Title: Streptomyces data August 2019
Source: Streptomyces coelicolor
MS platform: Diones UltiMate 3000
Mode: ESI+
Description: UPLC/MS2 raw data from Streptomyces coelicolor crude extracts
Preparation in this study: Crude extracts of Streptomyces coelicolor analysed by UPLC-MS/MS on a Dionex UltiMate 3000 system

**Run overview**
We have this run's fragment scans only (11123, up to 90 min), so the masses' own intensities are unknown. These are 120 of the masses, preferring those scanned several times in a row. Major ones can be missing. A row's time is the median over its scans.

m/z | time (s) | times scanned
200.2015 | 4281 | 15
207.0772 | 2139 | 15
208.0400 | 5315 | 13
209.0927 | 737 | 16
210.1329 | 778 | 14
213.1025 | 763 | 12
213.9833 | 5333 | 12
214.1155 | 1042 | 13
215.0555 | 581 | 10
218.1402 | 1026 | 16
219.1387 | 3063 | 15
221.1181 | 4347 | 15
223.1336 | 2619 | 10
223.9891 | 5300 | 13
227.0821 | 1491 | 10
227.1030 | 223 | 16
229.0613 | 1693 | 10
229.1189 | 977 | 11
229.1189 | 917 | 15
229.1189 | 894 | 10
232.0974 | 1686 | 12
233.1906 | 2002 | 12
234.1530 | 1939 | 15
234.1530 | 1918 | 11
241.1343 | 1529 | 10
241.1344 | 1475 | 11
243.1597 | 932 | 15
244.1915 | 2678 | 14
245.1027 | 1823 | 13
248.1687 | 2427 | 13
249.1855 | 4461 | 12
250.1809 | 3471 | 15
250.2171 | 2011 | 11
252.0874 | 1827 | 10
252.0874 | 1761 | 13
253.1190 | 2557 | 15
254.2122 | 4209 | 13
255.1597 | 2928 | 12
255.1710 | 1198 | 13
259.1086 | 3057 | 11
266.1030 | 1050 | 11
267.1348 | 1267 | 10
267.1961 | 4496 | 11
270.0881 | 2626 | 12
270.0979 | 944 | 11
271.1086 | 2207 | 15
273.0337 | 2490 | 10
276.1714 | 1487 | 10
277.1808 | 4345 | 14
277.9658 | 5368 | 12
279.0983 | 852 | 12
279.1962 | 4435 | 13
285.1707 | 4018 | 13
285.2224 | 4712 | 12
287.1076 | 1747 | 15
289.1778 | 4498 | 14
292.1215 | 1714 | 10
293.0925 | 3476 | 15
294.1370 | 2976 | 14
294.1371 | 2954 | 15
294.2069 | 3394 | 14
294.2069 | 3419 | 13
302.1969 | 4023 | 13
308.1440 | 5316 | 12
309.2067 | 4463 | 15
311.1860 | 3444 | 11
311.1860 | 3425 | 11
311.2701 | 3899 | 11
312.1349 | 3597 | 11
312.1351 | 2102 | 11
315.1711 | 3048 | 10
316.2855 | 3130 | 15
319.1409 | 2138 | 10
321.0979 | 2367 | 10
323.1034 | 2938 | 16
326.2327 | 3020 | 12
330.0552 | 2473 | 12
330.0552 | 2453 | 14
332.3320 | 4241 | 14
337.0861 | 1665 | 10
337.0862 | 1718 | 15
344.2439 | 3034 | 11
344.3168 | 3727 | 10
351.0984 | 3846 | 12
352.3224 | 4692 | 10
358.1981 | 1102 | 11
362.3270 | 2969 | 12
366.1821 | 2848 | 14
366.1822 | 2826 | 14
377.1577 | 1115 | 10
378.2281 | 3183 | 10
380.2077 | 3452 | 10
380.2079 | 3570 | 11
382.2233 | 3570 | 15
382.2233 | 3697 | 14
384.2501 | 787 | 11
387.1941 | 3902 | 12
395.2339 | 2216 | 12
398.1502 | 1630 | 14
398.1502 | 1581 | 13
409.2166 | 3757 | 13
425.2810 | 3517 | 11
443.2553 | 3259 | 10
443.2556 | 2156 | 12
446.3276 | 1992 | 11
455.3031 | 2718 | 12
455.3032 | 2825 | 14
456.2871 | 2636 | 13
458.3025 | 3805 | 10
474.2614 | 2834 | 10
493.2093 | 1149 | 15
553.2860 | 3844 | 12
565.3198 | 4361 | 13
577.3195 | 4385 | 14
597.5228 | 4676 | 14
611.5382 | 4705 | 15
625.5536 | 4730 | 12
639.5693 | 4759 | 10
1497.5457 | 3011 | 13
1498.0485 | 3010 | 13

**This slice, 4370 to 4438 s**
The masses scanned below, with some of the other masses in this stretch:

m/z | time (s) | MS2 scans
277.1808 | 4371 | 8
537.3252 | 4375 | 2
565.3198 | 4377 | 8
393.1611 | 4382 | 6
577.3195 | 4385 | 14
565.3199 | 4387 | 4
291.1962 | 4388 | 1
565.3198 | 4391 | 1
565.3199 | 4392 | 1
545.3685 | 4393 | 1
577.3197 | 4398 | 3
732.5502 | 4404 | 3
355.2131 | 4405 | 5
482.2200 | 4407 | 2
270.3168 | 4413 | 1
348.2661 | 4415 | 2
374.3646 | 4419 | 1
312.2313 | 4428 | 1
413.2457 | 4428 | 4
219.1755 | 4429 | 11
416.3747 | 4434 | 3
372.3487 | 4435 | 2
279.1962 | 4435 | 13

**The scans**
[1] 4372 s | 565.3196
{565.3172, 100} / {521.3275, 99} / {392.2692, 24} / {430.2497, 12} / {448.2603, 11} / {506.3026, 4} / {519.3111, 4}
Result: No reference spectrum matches. Ranked ion formulas (unconfirmed): C35H41N4O3+, score 0.13.

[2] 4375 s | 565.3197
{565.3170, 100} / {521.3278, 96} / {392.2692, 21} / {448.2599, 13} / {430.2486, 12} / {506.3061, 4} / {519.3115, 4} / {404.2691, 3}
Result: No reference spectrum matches. Ranked ion formulas (unconfirmed): C35H41N4O3+, score 0.13. Losses from the precursor: CO2 to 521.3278.

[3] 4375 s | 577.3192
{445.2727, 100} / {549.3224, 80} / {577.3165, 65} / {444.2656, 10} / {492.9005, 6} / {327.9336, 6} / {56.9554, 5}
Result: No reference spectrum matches. Ranked ion formulas (unconfirmed): C36H41N4O3+, score 0.10. Losses from the precursor: CO to 549.3224.

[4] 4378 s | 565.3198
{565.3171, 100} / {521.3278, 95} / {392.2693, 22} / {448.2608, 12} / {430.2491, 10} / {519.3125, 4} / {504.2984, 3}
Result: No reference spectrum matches. Ranked ion formulas (unconfirmed): C35H41N4O3+, score 0.10. Losses from the precursor: CO2 to 521.3278.

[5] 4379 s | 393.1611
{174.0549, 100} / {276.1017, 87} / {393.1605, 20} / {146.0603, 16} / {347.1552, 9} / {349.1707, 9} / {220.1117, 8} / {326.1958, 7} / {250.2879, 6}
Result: C26H21N2O2+; most likely C26H20N2O2 as [M+H]+. No structure assigned. Likely class: Indoles and derivatives.
Fragment ions:
- 393.1605 C26H21N2O2+ precursor
- 349.1707 C25H21N2+ loss of CO2
- 347.1552 C25H19N2+ loss of CH2O2
- 276.1017 C18H14NO2+
- 220.1117 C16H14N+
- 174.0549 C10H8NO2+
- 146.0603 C9H8NO+

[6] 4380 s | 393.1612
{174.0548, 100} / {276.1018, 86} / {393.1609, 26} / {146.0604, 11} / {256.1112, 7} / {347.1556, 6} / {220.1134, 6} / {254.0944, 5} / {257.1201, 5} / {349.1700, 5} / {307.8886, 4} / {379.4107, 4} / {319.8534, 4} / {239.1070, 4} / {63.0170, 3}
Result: C26H21N2O2+; most likely C26H20N2O2 as [M+H]+. No structure assigned. Likely class: Indoles and derivatives.
Fragment ions:
- 393.1609 C26H21N2O2+ precursor
- 349.1700 C25H21N2+ loss of CO2
- 347.1556 C25H19N2+ loss of CH2O2
- 276.1018 C18H14NO2+
- 174.0548 C10H8NO2+
- 146.0604 C9H8NO+

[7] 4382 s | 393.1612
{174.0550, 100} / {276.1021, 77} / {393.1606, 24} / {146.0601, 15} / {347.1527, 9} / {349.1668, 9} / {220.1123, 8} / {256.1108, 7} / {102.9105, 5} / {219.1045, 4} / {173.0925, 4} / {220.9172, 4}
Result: C26H21N2O2+; most likely C26H20N2O2 as [M+H]+. No structure assigned. Likely class: Indoles and derivatives.
Fragment ions:
- 393.1606 C26H21N2O2+ precursor
- 276.1021 C18H14NO2+
- 220.1123 C16H14N+
- 174.0550 C10H8NO2+
- 146.0601 C9H8NO+

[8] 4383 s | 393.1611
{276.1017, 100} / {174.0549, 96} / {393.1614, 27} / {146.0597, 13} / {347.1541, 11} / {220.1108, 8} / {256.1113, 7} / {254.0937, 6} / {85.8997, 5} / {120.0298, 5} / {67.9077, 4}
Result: C26H21N2O2+; most likely C26H20N2O2 as [M+H]+. No structure assigned. Likely class: Indoles and derivatives.
Fragment ions:
- 393.1614 C26H21N2O2+ precursor
- 347.1541 C25H19N2+ loss of CH2O2
- 276.1017 C18H14NO2+
- 174.0549 C10H8NO2+
- 146.0597 C9H8NO+

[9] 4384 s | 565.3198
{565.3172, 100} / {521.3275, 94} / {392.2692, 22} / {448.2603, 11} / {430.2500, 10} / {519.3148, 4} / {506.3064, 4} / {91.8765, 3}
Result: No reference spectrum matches. Ranked ion formulas (unconfirmed): C35H41N4O3+, score 0.09.

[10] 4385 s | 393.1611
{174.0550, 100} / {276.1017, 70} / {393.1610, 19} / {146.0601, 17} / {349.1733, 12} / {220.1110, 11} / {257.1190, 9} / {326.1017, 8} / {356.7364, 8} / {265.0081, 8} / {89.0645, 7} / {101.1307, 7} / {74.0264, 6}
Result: C26H21N2O2+; most likely C26H20N2O2 as [M+H]+. No structure assigned. Likely class: Indoles and derivatives.
Fragment ions:
- 393.1610 C26H21N2O2+ precursor
- 276.1017 C18H14NO2+
- 174.0550 C10H8NO2+
- 146.0601 C9H8NO+

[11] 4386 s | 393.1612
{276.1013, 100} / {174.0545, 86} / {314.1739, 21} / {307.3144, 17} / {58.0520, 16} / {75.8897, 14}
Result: C26H21N2O2+; most likely C26H20N2O2 as [M+H]+. No structure assigned. Likely class: Indoles and derivatives. This scan alone may not settle the call.
Fragment ions:
- 276.1013 C18H14NO2+
- 174.0545 C10H8NO2+

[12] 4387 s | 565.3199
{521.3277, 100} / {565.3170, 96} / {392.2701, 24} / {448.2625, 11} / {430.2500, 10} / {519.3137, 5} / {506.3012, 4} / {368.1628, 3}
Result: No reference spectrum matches. Ranked ion formulas (unconfirmed): C35H41N4O3+, score 0.12.

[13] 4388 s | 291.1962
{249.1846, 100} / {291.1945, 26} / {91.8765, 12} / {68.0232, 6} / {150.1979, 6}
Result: C18H27O3+; most likely C18H26O3 as [M+H]+. No structure assigned.
Fragment ions:
- 291.1945 C18H27O3+ precursor
- 249.1846 C16H25O2+ loss of C2H2O

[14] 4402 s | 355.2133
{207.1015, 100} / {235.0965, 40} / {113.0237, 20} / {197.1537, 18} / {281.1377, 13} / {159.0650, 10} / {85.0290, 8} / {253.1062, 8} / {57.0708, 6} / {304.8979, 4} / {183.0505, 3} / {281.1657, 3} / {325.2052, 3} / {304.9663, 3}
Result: Tentative composition C19H31O6+.
Fragment ions:
- 207.1015 C12H15O3+
- 197.1537 C12H21O2+
- 159.0650 C7H11O4+
- 113.0237 C5H5O3+
- 85.0290 C4H5O2+
- 57.0708 C4H9+

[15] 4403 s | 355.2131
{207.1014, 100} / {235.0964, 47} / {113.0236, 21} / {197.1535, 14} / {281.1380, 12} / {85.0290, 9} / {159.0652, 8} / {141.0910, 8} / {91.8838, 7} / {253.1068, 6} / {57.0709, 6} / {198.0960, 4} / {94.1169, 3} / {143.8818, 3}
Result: Tentative composition C19H31O6+.
Fragment ions:
- 281.1380 C15H21O5+ loss of C4H10O
- 253.1068 C13H17O5+
- 207.1014 C12H15O3+
- 197.1535 C12H21O2+
- 159.0652 C7H11O4+
- 141.0910 C8H13O2+
- 113.0236 C5H5O3+
- 85.0290 C4H5O2+
- 57.0709 C4H9+

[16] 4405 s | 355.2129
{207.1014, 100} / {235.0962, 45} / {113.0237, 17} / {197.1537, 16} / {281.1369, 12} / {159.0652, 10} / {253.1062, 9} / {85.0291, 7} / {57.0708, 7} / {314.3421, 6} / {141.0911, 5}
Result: Tentative composition C19H31O6+.
Fragment ions:
- 207.1014 C12H15O3+
- 197.1537 C12H21O2+
- 159.0652 C7H11O4+
- 141.0911 C8H13O2+
- 113.0237 C5H5O3+
- 85.0291 C4H5O2+
- 57.0708 C4H9+

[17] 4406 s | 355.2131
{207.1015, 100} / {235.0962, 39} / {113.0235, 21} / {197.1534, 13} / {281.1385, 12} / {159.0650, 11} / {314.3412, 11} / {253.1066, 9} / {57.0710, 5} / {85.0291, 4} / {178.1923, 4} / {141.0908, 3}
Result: Tentative composition C19H31O6+.
Fragment ions:
- 281.1385 C15H21O5+ loss of C4H10O
- 253.1066 C13H17O5+
- 207.1015 C12H15O3+
- 197.1534 C12H21O2+
- 159.0650 C7H11O4+
- 113.0235 C5H5O3+
- 85.0291 C4H5O2+

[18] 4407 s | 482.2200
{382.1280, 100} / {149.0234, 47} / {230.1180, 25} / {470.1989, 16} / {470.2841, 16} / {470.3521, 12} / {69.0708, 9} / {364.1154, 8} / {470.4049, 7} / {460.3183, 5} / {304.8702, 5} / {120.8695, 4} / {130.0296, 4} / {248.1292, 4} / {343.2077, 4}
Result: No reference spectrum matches. Ranked ion formulas (unconfirmed): C27H32NO7+, score 0.09.

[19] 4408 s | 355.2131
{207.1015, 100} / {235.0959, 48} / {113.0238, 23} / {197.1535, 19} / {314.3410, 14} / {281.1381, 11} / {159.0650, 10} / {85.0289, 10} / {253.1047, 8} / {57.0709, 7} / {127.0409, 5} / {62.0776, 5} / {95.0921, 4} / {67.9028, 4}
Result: Tentative composition C19H31O6+.
Fragment ions:
- 281.1381 C15H21O5+ loss of C4H10O
- 207.1015 C12H15O3+
- 197.1535 C12H21O2+
- 159.0650 C7H11O4+
- 113.0238 C5H5O3+
- 85.0289 C4H5O2+
- 57.0709 C4H9+

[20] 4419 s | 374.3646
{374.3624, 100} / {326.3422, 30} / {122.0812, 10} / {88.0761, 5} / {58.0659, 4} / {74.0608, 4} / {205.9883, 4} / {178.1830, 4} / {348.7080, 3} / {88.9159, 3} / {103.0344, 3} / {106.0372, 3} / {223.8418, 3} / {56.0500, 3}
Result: Composition C22H48NO3+; not identified further.
Fragment ions:
- 374.3624 C22H48NO3+ precursor
- 326.3422 C21H44NO+ loss of CH4O2
- 122.0812 C4H12NO3+
- 88.0761 C4H10NO+
- 74.0608 C3H8NO+
- 58.0659 C3H8N+
- 56.0500 C3H6N+

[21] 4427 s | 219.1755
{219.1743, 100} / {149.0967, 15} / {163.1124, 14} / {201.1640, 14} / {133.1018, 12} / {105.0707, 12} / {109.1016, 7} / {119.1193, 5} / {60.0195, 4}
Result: Composition C15H23O+; not identified further.
Fragment ions:
- 219.1743 C15H23O+ precursor
- 201.1640 C15H21+ loss of H2O
- 163.1124 C11H15O+ loss of C4H8
- 149.0967 C10H13O+ loss of C5H10
- 133.1018 C10H13+ loss of C5H10O
- 109.1016 C8H13+
- 105.0707 C8H9+

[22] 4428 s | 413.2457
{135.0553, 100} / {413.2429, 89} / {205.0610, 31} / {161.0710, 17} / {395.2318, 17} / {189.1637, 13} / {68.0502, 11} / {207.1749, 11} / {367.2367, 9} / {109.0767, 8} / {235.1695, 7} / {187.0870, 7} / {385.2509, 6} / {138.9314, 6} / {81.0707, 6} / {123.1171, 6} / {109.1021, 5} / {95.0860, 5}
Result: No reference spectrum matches. Ranked ion formulas (unconfirmed): C24H33N2O4+, score 0.60. Top candidate: [M+H]+ of C24H32N2O4. If C24H33N2O4+: fragments: 235.1695 C15H23O2+, 207.1749 C14H23O+, 205.0610 C10H9N2O3+, 189.1637 C14H21+, 187.0870 C11H11N2O+, 161.0710 C9H9N2O+, 135.0553 C7H7N2O+, 123.1171 C9H15+, 109.1021 C8H13+, 109.0767 C6H9N2+, 95.0860 C7H11+, 81.0707 C6H9+, 68.0502 C4H6N+.

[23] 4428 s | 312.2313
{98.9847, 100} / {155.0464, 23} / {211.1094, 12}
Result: C14H35NO4P+; most likely C14H31O4P as [M+NH4]+. No structure assigned. Likely class: Organic phosphoric acids and derivatives.
Ranked candidates for C14H31O4P [M+NH4]+:
- dibutyl hexyl phosphate, CCCCCCOP(=O)(OCCCC)OCCCC, p=11%
- butyl ethyl octyl phosphate, CCCCCCCCOP(=O)(OCC)OCCCC, p=4%
- other, p=85%
Fragment ions:
- 211.1094 C8H20O4P+
- 155.0464 C4H12O4P+
- 98.9847 H4O4P+

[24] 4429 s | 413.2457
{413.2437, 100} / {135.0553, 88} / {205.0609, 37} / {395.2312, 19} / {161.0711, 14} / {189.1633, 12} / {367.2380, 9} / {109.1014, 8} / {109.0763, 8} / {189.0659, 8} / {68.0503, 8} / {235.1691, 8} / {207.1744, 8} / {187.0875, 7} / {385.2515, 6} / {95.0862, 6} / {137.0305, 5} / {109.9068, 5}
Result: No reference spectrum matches. Ranked ion formulas (unconfirmed): C24H33N2O4+, score 0.54. Top candidate: [M+H]+ of C24H32N2O4. If C24H33N2O4+: fragment formulas: 367.2380 C23H31N2O2+, 235.1691 C15H23O2+, 207.1744 C14H23O+, 205.0609 C10H9N2O3+, 189.1633 C14H21+, 189.0659 C10H9N2O2+, 187.0875 C11H11N2O+, 161.0711 C9H9N2O+, 135.0553 C7H7N2O+, 109.1014 C8H13+, 109.0763 C6H9N2+, 95.0862 C7H11+, 68.0503 C4H6N+.

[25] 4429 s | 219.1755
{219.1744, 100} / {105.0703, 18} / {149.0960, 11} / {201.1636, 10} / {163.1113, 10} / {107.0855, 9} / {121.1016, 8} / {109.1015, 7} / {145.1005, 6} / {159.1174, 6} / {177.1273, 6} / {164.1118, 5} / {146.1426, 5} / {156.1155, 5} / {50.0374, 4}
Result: C15H23O+; most likely C15H22O as [M+H]+. No structure assigned.
Ranked candidates for C15H22O [M+H]+:
- 2,2,7,7-tetramethyltricyclo[6.2.1.01,6]undec-5-en-9-one, CC1(C)C2=CCCC(C)(C)C23CC(=O)C1C3, p=16%
- Nootkatone, C=C(C)C1CCC2=CC(=O)CC(C)C2(C)C1, p=9%
- CC1=C2C(CC1=O)C(C)C1CCC(C)(C)C21, p=6%
- 2,2,7,7-tetramethyltricyclo[6.2.1.01,6]undec-5-en-4-one, CC1(C)C2=CC(=O)CC(C)(C)C23CCC1C3, p=5%
- other, p=64%
Fragment ions:
- 219.1744 C15H23O+ precursor
- 201.1636 C15H21+ loss of H2O
- 177.1273 C12H17O+ loss of C3H6
- 163.1113 C11H15O+ loss of C4H8
- 159.1174 C12H15+ loss of C3H8O
- 149.0960 C10H13O+ loss of C5H10
- 145.1005 C11H13+ loss of C4H10O
- 121.1016 C9H13+ loss of C6H10O
- 109.1015 C8H13+
- 107.0855 C8H11+
- 105.0703 C8H9+

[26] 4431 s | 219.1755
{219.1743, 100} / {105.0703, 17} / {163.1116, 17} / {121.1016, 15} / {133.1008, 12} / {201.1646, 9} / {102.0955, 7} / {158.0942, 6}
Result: Composition C15H23O+; not identified further.
Ranked candidates for C15H22O [M+H]+:
- Suberosenone, C=C1C(=O)CC2C3CCC(C)C12CC3(C)C, p=13%
- C=C(C)C1CC(=O)C2(C)CC=C(C)CC2C1, p=6%
- other, p=81%
Fragment ions:
- 219.1743 C15H23O+ precursor
- 201.1646 C15H21+ loss of H2O
- 163.1116 C11H15O+ loss of C4H8
- 133.1008 C10H13+ loss of C5H10O
- 121.1016 C9H13+ loss of C6H10O
- 105.0703 C8H9+

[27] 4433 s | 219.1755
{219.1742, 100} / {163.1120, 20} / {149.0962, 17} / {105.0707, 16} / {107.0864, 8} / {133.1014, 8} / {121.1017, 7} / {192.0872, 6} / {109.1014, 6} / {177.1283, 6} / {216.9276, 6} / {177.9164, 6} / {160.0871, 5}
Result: C15H23O+; most likely C15H22O as [M+H]+. No structure assigned. Likely class: Prenol lipids.
Ranked candidates for C15H22O [M+H]+:
- Nootkatone, C=C(C)C1CCC2=CC(=O)CC(C)C2(C)C1, p=48%
- other, p=52%
Fragment ions:
- 219.1742 C15H23O+ precursor
- 177.1283 C12H17O+ loss of C3H6
- 163.1120 C11H15O+ loss of C4H8
- 149.0962 C10H13O+ loss of C5H10
- 133.1014 C10H13+ loss of C5H10O
- 121.1017 C9H13+ loss of C6H10O
- 109.1014 C8H13+
- 107.0864 C8H11+
- 105.0707 C8H9+

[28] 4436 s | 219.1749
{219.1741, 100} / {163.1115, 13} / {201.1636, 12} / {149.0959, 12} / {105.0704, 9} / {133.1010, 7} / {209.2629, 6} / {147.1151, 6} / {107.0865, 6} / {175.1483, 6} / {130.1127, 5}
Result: Composition C15H23O+; not identified further.
Ranked candidates for C15H22O [M+H]+:
- 2,2,7,7-tetramethyltricyclo[6.2.1.01,6]undec-5-en-9-one, CC1(C)C2=CCCC(C)(C)C23CC(=O)C1C3, p=15%
- Nootkatone, C=C(C)C1CCC2=CC(=O)CC(C)C2(C)C1, p=4%
- other, p=81%
Fragment ions:
- 219.1741 C15H23O+ precursor
- 201.1636 C15H21+ loss of H2O
- 175.1483 C13H19+ loss of C2H4O
- 163.1115 C11H15O+ loss of C4H8
- 149.0959 C10H13O+ loss of C5H10
- 133.1010 C10H13+ loss of C5H10O
- 107.0865 C8H11+
- 105.0704 C8H9+

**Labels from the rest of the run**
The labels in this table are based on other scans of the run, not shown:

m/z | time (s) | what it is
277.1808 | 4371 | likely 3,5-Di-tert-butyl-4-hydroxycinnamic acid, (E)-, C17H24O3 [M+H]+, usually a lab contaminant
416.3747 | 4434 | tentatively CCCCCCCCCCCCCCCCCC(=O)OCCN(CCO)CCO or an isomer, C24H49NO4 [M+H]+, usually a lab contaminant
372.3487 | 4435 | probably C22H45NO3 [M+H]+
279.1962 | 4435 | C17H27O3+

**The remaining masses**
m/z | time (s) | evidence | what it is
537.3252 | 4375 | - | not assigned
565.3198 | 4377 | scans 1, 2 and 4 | not assigned
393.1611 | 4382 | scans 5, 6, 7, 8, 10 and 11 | probably C26H20N2O2 [M+H]+
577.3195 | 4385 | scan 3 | not assigned
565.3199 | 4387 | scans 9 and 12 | not assigned
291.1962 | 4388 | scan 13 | probably C18H26O3 [M+H]+
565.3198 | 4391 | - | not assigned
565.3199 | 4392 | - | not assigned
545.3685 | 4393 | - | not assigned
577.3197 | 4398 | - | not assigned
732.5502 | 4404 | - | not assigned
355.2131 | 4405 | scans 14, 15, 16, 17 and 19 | tentatively C19H31O6+
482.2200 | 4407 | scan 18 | not assigned
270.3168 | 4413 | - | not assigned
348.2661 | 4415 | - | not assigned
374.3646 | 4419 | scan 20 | C22H48NO3+
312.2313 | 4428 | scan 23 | probably C14H31O4P [M+NH4]+
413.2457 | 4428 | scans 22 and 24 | not assigned
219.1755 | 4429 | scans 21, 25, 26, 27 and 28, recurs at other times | probably C15H22O [M+H]+ (perhaps background, or a peak's tail)